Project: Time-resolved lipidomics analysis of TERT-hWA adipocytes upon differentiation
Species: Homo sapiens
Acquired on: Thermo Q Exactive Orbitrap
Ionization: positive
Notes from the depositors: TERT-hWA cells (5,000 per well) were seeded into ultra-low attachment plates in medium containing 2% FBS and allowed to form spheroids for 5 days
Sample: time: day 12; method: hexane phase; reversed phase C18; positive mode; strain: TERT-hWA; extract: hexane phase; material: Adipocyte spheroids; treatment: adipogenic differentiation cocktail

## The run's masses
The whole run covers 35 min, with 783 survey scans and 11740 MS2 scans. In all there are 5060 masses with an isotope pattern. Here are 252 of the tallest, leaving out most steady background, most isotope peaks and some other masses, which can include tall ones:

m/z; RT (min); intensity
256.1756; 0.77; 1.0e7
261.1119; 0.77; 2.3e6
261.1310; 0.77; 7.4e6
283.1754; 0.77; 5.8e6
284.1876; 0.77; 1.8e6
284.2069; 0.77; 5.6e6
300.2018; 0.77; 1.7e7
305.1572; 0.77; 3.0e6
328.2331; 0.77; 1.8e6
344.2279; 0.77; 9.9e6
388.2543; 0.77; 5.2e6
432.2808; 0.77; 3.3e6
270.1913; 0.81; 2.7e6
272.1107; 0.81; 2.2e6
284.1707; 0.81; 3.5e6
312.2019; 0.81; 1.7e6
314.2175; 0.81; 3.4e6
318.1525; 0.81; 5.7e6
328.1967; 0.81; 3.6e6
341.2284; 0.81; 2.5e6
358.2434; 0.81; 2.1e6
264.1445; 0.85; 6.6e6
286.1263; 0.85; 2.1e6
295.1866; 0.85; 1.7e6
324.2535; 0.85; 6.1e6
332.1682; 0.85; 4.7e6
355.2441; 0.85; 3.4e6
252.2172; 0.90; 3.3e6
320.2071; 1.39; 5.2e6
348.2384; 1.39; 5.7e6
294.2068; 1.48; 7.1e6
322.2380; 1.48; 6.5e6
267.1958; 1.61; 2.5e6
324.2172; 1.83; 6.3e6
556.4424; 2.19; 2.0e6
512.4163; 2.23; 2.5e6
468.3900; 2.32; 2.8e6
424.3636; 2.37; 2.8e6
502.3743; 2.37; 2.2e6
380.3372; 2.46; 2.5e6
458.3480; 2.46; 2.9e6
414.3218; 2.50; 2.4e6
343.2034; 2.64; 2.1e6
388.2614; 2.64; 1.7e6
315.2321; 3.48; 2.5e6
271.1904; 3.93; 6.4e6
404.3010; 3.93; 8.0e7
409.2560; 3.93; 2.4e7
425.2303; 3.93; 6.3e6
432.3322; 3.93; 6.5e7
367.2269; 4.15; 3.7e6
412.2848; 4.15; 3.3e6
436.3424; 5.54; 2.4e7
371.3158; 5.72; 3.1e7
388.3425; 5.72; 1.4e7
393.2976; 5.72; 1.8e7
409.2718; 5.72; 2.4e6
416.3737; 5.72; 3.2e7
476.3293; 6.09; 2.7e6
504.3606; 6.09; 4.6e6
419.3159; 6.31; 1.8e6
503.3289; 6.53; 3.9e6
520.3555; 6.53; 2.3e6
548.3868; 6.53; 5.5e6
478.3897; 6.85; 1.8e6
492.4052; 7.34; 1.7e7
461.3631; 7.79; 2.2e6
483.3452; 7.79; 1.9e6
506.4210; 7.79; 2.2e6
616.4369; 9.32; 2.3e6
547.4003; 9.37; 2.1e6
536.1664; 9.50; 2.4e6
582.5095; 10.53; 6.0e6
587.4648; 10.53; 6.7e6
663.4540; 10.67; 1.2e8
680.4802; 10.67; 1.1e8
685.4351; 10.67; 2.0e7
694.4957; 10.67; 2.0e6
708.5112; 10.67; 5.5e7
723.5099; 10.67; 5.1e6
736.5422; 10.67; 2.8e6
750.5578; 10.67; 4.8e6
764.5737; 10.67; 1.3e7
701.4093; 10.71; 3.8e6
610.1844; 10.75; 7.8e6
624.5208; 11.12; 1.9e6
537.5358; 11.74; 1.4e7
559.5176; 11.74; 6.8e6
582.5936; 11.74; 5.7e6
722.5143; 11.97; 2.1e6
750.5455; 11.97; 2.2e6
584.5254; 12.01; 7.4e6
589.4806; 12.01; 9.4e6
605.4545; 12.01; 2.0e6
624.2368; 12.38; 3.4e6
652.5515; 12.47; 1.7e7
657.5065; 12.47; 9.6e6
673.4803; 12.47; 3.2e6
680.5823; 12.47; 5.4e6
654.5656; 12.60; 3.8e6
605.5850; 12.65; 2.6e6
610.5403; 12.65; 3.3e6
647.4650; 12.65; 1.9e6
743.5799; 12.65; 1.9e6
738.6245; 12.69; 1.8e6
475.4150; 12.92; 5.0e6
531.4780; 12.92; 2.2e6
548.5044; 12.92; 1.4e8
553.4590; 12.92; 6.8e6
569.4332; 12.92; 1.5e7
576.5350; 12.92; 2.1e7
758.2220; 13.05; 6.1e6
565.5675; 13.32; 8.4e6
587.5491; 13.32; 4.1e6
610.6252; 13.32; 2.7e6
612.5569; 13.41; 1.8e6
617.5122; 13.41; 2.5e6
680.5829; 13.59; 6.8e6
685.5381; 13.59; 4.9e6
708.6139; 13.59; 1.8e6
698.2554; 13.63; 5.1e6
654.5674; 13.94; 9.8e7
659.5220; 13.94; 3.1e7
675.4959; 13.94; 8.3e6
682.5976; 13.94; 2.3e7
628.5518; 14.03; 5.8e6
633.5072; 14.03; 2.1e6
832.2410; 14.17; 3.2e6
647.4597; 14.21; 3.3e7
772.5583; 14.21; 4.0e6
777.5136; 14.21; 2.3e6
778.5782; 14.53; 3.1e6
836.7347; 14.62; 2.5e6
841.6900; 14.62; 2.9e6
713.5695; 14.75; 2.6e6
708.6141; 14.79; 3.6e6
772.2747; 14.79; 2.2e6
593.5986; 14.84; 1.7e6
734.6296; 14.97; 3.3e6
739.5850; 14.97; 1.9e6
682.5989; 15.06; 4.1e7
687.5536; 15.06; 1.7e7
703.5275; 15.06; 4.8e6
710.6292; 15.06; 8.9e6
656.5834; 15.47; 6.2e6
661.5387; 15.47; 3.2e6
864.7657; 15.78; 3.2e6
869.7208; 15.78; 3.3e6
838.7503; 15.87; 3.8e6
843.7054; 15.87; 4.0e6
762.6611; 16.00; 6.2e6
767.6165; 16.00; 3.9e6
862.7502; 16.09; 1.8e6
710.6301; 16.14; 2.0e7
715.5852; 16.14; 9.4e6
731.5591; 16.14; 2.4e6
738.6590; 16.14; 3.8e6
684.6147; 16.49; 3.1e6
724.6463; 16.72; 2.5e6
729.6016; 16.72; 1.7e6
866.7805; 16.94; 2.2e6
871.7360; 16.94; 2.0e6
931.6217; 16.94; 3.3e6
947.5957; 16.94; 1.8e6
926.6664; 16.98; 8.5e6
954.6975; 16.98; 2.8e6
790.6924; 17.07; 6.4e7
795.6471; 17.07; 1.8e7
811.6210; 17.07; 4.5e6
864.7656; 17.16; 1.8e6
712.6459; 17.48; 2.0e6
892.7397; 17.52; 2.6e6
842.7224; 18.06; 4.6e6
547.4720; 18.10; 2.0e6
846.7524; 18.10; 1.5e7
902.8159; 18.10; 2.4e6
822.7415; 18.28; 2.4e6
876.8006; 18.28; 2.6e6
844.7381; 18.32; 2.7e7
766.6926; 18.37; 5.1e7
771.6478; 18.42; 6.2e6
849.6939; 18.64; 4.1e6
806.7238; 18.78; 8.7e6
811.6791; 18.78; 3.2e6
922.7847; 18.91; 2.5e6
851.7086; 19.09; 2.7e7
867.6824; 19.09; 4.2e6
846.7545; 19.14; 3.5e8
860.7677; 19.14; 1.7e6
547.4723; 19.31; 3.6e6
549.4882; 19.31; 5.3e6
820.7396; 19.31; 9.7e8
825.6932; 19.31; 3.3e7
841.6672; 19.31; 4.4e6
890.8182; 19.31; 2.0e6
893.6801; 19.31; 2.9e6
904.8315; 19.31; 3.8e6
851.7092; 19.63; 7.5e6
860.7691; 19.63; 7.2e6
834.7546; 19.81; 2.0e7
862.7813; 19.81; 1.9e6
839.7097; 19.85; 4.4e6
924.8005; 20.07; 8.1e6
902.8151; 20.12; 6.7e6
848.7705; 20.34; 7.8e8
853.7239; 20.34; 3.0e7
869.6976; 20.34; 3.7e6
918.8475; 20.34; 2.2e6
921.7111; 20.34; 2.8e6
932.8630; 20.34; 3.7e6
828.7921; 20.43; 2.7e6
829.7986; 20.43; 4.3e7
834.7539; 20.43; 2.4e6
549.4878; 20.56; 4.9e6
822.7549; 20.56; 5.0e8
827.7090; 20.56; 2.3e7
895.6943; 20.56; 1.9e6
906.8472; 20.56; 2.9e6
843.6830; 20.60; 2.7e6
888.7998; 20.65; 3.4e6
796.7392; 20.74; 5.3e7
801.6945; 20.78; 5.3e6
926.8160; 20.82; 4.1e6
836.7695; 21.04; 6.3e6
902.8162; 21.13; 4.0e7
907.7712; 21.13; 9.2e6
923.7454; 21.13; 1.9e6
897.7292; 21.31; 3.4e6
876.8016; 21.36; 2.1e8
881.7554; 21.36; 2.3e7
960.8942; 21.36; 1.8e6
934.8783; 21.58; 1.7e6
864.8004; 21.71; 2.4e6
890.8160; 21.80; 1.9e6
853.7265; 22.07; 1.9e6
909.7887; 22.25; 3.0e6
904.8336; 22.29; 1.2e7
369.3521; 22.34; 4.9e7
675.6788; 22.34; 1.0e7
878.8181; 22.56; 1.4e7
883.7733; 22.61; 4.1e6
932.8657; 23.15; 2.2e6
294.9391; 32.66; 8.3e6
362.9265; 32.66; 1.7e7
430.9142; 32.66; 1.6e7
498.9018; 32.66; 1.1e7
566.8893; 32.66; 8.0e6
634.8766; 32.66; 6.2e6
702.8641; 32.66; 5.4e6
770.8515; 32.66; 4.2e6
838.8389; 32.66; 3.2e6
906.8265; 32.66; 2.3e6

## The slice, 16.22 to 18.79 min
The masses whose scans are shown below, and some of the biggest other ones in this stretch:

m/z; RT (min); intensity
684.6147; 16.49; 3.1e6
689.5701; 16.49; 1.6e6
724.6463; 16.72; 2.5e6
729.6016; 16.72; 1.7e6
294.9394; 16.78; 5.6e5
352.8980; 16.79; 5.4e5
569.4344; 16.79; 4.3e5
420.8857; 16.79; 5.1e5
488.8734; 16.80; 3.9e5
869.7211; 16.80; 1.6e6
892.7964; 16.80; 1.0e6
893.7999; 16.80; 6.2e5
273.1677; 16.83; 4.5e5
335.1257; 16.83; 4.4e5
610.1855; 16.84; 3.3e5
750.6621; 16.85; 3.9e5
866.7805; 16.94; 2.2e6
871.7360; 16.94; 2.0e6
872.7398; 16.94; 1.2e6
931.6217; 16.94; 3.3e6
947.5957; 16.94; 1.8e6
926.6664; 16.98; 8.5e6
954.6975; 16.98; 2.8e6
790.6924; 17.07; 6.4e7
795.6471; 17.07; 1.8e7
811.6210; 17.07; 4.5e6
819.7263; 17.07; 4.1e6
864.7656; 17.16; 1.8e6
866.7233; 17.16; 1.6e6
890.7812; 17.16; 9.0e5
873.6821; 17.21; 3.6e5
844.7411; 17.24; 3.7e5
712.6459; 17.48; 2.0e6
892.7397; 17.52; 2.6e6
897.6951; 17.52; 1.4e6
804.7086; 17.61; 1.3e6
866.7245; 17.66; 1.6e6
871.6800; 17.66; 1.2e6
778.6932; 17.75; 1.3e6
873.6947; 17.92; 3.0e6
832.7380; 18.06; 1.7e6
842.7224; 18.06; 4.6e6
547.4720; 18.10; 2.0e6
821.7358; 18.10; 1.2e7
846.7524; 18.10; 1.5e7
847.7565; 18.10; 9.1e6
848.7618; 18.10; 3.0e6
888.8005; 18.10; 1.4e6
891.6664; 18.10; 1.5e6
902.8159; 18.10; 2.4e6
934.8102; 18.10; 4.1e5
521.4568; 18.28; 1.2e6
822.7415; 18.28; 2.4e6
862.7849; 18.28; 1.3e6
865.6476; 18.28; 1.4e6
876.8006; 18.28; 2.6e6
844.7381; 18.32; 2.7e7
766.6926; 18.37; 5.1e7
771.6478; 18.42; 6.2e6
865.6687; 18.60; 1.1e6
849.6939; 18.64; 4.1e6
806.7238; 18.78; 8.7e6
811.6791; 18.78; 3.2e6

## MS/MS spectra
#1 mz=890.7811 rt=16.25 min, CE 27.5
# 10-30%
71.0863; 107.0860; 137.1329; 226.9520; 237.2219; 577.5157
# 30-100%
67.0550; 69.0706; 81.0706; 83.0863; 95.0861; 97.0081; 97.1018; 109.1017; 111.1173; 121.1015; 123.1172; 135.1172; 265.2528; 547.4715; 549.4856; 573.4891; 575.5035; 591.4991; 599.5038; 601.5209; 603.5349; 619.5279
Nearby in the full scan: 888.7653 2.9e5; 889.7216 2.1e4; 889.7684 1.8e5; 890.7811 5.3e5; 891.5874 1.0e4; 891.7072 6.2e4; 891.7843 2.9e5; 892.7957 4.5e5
Ion C55H104NO7+, likely [M+NH4]+ of C55H100O7; structure open. Confidence 0.92.
Peak formulas, by exact mass:
603.5349 C39H71O4+
601.5209 C39H69O4+
591.4991 C37H67O5+
573.4891 C37H65O4+
265.2528 C18H33O+
237.2219 C16H29O+
137.1329 C10H17+
135.1172 C10H15+
123.1172 C9H15+
121.1015 C9H13+
111.1173 C8H15+
109.1017 C8H13+
107.0860 C8H11+
97.1018 C7H13+
95.0861 C7H11+
83.0863 C6H11+
81.0706 C6H9+
71.0863 C5H11+
69.0706 C5H9+
67.0550 C5H7+

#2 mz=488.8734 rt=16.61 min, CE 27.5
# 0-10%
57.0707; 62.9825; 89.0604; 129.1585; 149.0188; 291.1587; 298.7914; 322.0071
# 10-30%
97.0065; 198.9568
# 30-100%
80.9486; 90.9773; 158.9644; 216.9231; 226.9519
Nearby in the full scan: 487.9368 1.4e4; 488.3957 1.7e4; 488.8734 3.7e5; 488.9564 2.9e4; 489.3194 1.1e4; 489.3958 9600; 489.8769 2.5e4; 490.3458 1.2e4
Likely inorganic or metal-containing ion. Confidence 0.80.

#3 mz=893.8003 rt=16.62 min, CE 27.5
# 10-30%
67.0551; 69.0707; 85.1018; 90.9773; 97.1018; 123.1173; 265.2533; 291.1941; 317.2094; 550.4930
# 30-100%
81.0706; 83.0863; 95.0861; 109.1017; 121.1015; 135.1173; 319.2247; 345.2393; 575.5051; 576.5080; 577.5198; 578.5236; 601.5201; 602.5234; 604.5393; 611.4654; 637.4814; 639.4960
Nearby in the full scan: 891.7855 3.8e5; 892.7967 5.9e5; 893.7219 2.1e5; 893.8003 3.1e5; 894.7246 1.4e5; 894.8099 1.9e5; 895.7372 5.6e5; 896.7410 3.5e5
Tentative composition C55H106NO7+. What was isolated is the M+1 isotope of that ion.

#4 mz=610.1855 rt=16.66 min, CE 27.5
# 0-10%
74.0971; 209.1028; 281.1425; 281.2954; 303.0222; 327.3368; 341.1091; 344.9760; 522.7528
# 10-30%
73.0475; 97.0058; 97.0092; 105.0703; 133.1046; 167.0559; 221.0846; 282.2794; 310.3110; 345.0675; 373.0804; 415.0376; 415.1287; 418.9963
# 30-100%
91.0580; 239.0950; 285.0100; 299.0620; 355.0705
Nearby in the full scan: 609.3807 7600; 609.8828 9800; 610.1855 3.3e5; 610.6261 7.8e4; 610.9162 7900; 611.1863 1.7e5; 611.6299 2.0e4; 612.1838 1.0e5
Likely siloxane background ion. Confidence 0.95.

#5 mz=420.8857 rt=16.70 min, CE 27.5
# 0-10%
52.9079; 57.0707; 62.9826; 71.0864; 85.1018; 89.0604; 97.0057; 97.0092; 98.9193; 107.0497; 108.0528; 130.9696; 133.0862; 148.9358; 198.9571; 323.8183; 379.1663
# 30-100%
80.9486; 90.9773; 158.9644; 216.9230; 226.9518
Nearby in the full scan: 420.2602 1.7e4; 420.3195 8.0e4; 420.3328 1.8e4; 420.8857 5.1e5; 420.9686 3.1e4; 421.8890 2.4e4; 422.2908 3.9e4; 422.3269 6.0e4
Likely inorganic or metal-containing ion. Confidence 0.80.

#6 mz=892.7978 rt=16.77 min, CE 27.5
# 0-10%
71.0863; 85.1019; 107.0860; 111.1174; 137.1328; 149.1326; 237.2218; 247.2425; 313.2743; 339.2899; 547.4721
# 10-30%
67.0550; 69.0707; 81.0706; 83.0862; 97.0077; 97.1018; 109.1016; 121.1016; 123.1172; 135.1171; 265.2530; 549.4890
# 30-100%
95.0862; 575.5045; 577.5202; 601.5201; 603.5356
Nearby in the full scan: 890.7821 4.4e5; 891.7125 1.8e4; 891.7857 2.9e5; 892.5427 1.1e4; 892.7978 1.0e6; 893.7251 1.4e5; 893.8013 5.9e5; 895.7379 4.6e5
Tentative composition C55H106NO7+.
Peak formulas, by exact mass:
603.5356 C39H71O4+
577.5202 C37H69O4+
575.5045 C37H67O4+
549.4890 C35H65O4+
339.2899 C21H39O3+
313.2743 C19H37O3+
265.2530 C18H33O+
247.2425 C18H31+
237.2218 C16H29O+
149.1326 C11H17+
137.1328 C10H17+
135.1171 C10H15+
123.1172 C9H15+
121.1016 C9H13+
111.1174 C8H15+
109.1016 C8H13+
107.0860 C8H11+
97.1018 C7H13+
95.0862 C7H11+
85.1019 C6H13+
83.0862 C6H11+
81.0706 C6H9+
71.0863 C5H11+
69.0707 C5H9+
67.0550 C5H7+

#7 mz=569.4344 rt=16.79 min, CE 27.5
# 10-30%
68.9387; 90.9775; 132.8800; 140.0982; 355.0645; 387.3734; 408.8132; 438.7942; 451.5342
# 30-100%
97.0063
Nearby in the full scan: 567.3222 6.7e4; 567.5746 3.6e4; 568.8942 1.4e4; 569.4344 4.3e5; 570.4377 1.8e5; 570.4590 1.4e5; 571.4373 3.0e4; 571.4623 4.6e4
Ion formula C35H62KO3+; adduct and structure open. This ion alone may not settle the call. Much of the strong signal is not assigned to this ion.

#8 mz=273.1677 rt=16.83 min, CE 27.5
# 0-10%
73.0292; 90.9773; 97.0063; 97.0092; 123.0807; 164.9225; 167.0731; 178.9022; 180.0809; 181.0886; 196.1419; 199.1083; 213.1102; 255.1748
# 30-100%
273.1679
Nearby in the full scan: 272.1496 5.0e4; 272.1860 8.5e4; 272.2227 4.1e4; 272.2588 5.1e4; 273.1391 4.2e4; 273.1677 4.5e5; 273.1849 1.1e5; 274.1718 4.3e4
Ion formula C12H26NaO5+; adduct and structure open. This ion alone may not settle the call.

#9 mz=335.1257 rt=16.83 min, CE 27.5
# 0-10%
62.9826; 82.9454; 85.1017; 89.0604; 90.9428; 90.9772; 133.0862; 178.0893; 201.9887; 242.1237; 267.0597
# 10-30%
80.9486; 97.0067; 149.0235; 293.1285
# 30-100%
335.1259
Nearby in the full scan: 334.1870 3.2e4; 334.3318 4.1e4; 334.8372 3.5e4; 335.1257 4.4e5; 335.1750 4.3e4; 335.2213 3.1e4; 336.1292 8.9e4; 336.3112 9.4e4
Ion formula C19H20NaO4+; adduct and structure open. This ion alone may not settle the call.

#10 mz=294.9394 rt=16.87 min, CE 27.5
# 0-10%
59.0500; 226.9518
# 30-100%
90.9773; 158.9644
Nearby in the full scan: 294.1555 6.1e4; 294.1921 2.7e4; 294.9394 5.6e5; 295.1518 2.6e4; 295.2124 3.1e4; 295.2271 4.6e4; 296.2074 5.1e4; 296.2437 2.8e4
Likely salt cluster ion. Confidence 0.80.

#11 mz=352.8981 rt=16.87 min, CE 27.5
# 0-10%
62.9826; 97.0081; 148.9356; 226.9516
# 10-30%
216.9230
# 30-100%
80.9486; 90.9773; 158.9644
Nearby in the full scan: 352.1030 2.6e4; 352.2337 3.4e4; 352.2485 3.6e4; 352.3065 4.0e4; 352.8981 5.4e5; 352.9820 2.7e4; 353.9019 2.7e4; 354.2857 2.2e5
Likely inorganic or metal-containing ion. Confidence 0.80.

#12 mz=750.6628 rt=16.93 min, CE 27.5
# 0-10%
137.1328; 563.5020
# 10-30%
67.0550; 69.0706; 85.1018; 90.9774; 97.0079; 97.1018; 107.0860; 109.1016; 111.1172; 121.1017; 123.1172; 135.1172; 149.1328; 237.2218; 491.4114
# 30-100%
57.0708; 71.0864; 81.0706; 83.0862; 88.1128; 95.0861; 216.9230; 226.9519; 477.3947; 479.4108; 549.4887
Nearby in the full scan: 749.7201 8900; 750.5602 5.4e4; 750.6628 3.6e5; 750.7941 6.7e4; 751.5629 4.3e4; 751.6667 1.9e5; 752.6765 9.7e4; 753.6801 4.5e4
Ion formula C46H88NO6+; adduct and structure open. A better scan would help confirm this. Confidence 0.96.
Peak formulas, by exact mass:
549.4887 C35H65O4+
491.4114 C31H55O4+
479.4108 C30H55O4+
477.3947 C30H53O4+
237.2218 C16H29O+
149.1328 C11H17+
137.1328 C10H17+
135.1172 C10H15+
123.1172 C9H15+
121.1017 C9H13+
111.1172 C8H15+
109.1016 C8H13+
107.0860 C8H11+
97.1018 C7H13+
95.0861 C7H11+
85.1018 C6H13+
83.0862 C6H11+
81.0706 C6H9+
71.0864 C5H11+
69.0706 C5H9+
67.0550 C5H7+
57.0708 C4H9+

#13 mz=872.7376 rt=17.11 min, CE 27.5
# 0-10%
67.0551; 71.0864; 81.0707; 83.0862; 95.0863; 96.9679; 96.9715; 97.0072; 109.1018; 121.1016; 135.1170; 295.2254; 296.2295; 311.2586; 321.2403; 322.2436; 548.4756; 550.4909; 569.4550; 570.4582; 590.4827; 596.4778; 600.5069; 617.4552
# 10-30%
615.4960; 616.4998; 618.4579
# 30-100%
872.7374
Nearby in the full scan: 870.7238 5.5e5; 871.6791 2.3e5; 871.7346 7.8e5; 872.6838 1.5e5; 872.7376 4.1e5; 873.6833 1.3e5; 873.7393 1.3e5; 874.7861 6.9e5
Ion formula C53H100NaO7+; adduct and structure open. What was isolated is the M+1 isotope of that ion.

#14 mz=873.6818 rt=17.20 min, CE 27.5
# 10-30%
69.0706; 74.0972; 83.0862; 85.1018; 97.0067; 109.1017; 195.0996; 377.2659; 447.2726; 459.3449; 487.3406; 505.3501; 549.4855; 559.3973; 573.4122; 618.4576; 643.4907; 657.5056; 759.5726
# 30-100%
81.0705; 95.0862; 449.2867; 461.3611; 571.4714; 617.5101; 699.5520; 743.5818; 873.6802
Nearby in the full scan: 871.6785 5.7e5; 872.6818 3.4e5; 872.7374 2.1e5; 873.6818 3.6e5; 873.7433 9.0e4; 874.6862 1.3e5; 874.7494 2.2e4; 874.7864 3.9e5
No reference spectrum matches. No formula scored well. Low-mass fragments fit 109.1017 C8H13+, 95.0862 C7H11+, 85.1018 C6H13+, 83.0862 C6H11+, 81.0705 C6H9+, 74.0972 C4H12N+, 69.0706 C5H9+.

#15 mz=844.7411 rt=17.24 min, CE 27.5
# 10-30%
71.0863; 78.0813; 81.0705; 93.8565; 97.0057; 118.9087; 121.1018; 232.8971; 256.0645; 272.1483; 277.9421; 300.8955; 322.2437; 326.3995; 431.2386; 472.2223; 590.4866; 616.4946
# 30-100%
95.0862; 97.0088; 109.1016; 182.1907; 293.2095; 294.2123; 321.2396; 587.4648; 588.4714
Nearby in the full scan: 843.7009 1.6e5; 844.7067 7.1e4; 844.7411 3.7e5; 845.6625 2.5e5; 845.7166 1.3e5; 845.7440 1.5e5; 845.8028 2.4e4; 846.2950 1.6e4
Tentative composition C53H98NO6+. A better scan would help confirm this.

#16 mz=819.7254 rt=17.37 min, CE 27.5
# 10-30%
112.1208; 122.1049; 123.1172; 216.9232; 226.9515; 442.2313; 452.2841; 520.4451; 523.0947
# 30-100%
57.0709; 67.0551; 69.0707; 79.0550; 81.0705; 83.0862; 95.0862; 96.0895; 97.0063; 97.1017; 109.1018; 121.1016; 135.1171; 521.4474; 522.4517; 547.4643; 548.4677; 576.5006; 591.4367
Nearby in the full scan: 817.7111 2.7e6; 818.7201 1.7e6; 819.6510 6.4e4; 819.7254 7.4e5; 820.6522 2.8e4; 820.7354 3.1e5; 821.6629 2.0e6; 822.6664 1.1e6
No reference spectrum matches. No formula scored well. Low-mass fragments fit 135.1171 C10H15+, 123.1172 C9H15+, 121.1016 C9H13+, 109.1018 C8H13+, 97.1017 C7H13+, 95.0862 C7H11+, 83.0862 C6H11+, 81.0705 C6H9+, 79.0550 C6H7+, 69.0707 C5H9+, 67.0551 C5H7+.

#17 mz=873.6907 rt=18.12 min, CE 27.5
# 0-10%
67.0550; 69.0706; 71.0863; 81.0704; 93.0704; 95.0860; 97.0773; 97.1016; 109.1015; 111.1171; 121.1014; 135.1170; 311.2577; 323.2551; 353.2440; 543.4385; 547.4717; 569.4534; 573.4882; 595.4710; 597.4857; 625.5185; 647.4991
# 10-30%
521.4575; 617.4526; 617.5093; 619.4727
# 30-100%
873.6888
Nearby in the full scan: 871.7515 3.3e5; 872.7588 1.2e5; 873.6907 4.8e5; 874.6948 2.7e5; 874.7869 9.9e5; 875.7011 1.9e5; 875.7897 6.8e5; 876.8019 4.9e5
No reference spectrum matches. No formula scored well. Low-mass fragments fit 135.1170 C10H15+, 121.1014 C9H13+, 111.1171 C8H15+, 109.1015 C8H13+, 97.1016 C7H13+, 95.0860 C7H11+, 93.0704 C7H9+, 81.0704 C6H9+, 71.0863 C5H11+, 69.0706 C5H9+, 67.0550 C5H7+.

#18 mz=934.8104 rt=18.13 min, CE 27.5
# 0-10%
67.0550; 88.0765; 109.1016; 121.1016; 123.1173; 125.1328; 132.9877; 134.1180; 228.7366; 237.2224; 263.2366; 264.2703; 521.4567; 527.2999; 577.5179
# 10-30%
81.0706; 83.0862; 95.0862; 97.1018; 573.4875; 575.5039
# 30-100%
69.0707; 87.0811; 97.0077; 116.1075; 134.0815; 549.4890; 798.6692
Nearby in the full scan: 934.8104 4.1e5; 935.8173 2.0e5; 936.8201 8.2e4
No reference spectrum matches. No formula scored well. Low-mass fragments fit 134.1180 C6H16NO2+, 134.0815 C5H12NO3+, 125.1328 C9H17+, 123.1173 C9H15+, 121.1016 C9H13+, 116.1075 C6H14NO+, 109.1016 C8H13+, 97.1018 C7H13+, 95.0862 C7H11+, 88.0765 C4H10NO+, 87.0811 C5H11O+, 83.0862 C6H11+, 81.0706 C6H9+, 69.0707 C5H9+, 67.0550 C5H7+.

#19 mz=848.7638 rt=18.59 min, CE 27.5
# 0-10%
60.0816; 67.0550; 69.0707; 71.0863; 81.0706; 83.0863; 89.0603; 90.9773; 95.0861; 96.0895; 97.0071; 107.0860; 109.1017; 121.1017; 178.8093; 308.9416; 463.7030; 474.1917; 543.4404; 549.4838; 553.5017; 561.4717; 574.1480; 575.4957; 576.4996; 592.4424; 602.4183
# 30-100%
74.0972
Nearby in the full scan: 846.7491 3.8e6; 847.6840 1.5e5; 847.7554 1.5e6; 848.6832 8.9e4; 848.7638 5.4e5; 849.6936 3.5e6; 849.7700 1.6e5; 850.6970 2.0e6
Tentative composition C53H100NO6+. What was isolated is the M+2 isotope of that ion. Confidence 0.54.

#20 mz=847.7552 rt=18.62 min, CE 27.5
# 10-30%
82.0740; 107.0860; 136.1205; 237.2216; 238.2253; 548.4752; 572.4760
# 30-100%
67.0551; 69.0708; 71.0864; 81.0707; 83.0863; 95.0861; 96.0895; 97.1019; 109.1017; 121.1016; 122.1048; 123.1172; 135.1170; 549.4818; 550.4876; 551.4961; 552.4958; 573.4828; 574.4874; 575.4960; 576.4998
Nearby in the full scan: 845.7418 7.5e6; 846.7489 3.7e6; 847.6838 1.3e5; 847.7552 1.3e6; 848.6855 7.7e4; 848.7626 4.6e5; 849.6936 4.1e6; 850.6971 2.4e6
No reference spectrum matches. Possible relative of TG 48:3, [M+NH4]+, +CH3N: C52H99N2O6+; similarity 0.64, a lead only. No formula scored well. Low-mass fragments fit 135.1170 C10H15+, 123.1172 C9H15+, 121.1016 C9H13+, 109.1017 C8H13+, 107.0860 C8H11+, 97.1019 C7H13+, 95.0861 C7H11+, 83.0863 C6H11+, 81.0707 C6H9+, 71.0864 C5H11+, 69.0708 C5H9+, 67.0551 C5H7+.

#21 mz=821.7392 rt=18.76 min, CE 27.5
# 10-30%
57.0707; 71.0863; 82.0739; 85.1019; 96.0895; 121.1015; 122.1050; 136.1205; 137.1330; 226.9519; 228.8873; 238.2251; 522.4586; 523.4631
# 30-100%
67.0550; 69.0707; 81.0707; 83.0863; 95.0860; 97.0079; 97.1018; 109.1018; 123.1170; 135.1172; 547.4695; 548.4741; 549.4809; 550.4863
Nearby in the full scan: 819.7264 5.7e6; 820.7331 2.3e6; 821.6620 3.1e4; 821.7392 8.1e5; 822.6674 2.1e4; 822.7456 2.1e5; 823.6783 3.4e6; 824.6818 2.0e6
Ion formula C50H97N2O6+; adduct and structure open. This ion alone may not settle the call. Confidence 0.91.
Peak formulas, by exact mass:
550.4863 C34H64NO4+
547.4695 C30H63N2O6+
137.1330 C10H17+
135.1172 C10H15+
123.1170 C9H15+
121.1015 C9H13+
109.1018 C8H13+
97.1018 C7H13+
95.0860 C7H11+
85.1019 C6H13+
83.0863 C6H11+
81.0707 C6H9+
71.0863 C5H11+
69.0707 C5H9+
67.0550 C5H7+
57.0707 C4H9+

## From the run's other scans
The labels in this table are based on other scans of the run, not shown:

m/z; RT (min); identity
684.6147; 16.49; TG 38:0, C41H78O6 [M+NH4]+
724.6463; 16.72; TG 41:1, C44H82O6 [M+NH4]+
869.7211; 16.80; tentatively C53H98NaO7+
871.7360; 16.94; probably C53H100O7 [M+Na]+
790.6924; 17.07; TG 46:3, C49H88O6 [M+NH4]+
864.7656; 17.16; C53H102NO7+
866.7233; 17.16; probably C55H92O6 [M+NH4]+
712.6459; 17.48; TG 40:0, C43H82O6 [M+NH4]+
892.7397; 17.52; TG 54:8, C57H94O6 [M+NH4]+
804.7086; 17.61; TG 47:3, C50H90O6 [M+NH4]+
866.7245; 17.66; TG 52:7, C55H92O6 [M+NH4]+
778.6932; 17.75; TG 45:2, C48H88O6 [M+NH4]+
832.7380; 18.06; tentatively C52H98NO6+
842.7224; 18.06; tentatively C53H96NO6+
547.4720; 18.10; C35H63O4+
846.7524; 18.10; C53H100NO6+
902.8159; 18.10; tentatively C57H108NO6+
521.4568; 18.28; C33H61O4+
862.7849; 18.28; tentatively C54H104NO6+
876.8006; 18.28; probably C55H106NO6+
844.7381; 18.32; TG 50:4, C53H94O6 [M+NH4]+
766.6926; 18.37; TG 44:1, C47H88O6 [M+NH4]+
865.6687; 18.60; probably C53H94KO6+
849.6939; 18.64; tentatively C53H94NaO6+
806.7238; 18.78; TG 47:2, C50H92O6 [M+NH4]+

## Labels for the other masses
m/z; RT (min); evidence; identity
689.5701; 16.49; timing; probably [M+Na]+ of the molecule that gives 684.6147 (TG 38:0)
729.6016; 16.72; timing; probably [M+Na]+ of the molecule that gives 724.6463 (TG 41:1)
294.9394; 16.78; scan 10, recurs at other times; probably a salt cluster ion (perhaps background, or a peak's tail)
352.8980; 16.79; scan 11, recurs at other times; probably an inorganic or metal-containing ion (perhaps background, or a peak's tail)
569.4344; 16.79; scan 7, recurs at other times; probably C35H62KO3+ (the spectrum may be mixed) (perhaps background, or a peak's tail)
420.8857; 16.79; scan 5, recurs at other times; probably an inorganic or metal-containing ion (perhaps background, or a peak's tail)
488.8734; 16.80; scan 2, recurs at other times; probably an inorganic or metal-containing ion (perhaps background, or a peak's tail)
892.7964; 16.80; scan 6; tentatively C55H106NO7+
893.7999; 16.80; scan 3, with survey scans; probably an isotope peak of 892.7964
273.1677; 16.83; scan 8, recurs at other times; probably C12H26NaO5+ (perhaps background, or a peak's tail)
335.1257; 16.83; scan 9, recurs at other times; probably C19H20NaO4+ (perhaps background, or a peak's tail)
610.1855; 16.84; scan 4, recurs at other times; probably a siloxane background ion (perhaps background, or a peak's tail)
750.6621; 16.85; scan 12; probably C46H88NO6+
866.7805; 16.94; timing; probably [M+NH4]+ of the molecule that gives 871.7360 (C53H100O7)
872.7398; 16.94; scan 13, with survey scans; probably an isotope peak of 871.7360
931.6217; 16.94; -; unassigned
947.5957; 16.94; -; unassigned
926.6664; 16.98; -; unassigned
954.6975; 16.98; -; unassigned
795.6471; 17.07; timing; probably [M+Na]+ of the molecule that gives 790.6924 (TG 46:3)
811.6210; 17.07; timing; probably [M+K]+ of the molecule that gives 790.6924 (TG 46:3)
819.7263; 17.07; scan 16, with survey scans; probably an isotope peak of 818.7228
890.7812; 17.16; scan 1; probably C55H100O7 [M+NH4]+
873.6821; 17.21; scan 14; unassigned
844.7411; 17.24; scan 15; tentatively C53H98NO6+
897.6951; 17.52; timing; probably [M+Na]+ of the molecule that gives 892.7397 (TG 54:8)
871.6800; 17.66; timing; probably [M+Na]+ of the molecule that gives 866.7245 (TG 52:7)
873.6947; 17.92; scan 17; unassigned
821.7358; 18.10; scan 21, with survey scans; probably an isotope peak of 818.7234, and not the ion that its scan alone suggests
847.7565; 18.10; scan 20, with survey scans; probably an isotope peak of 846.7524
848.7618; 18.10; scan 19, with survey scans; probably an isotope peak of 846.7524
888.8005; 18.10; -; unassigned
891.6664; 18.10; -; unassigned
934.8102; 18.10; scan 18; unassigned
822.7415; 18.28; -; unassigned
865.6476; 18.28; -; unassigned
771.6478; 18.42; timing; probably [M+Na]+ of the molecule that gives 766.6926 (TG 44:1)
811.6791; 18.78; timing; probably [M+Na]+ of the molecule that gives 806.7238 (TG 47:2)

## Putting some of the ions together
- At 16.49 min, 2 masses probably come from one molecule, TG 38:0 (C41H78O6): 684.6147 [M+NH4]+ and 689.5701 [M+Na]+.
- At 16.72 min, 2 masses probably come from one molecule, TG 41:1 (C44H82O6): 724.6463 [M+NH4]+ and 729.6016 [M+Na]+.
- At 16.94 min, 2 masses probably come from one molecule, C53H100O7: 871.7360 [M+Na]+ and 866.7805 [M+NH4]+.
- At 17.07 min, 3 masses probably come from one molecule, TG 46:3 (C49H88O6): 790.6924 [M+NH4]+, 795.6471 [M+Na]+ and 811.6210 [M+K]+.
- At 17.52 min, 2 masses probably come from one molecule, TG 54:8 (C57H94O6): 892.7397 [M+NH4]+ and 897.6951 [M+Na]+.
- At 17.66 min, 2 masses probably come from one molecule, TG 52:7 (C55H92O6): 866.7245 [M+NH4]+ and 871.6800 [M+Na]+.
- At 18.37 min, 2 masses probably come from one molecule, TG 44:1 (C47H88O6): 766.6926 [M+NH4]+ and 771.6478 [M+Na]+.
- At 18.78 min, 2 masses probably come from one molecule, TG 47:2 (C50H92O6): 806.7238 [M+NH4]+ and 811.6791 [M+Na]+.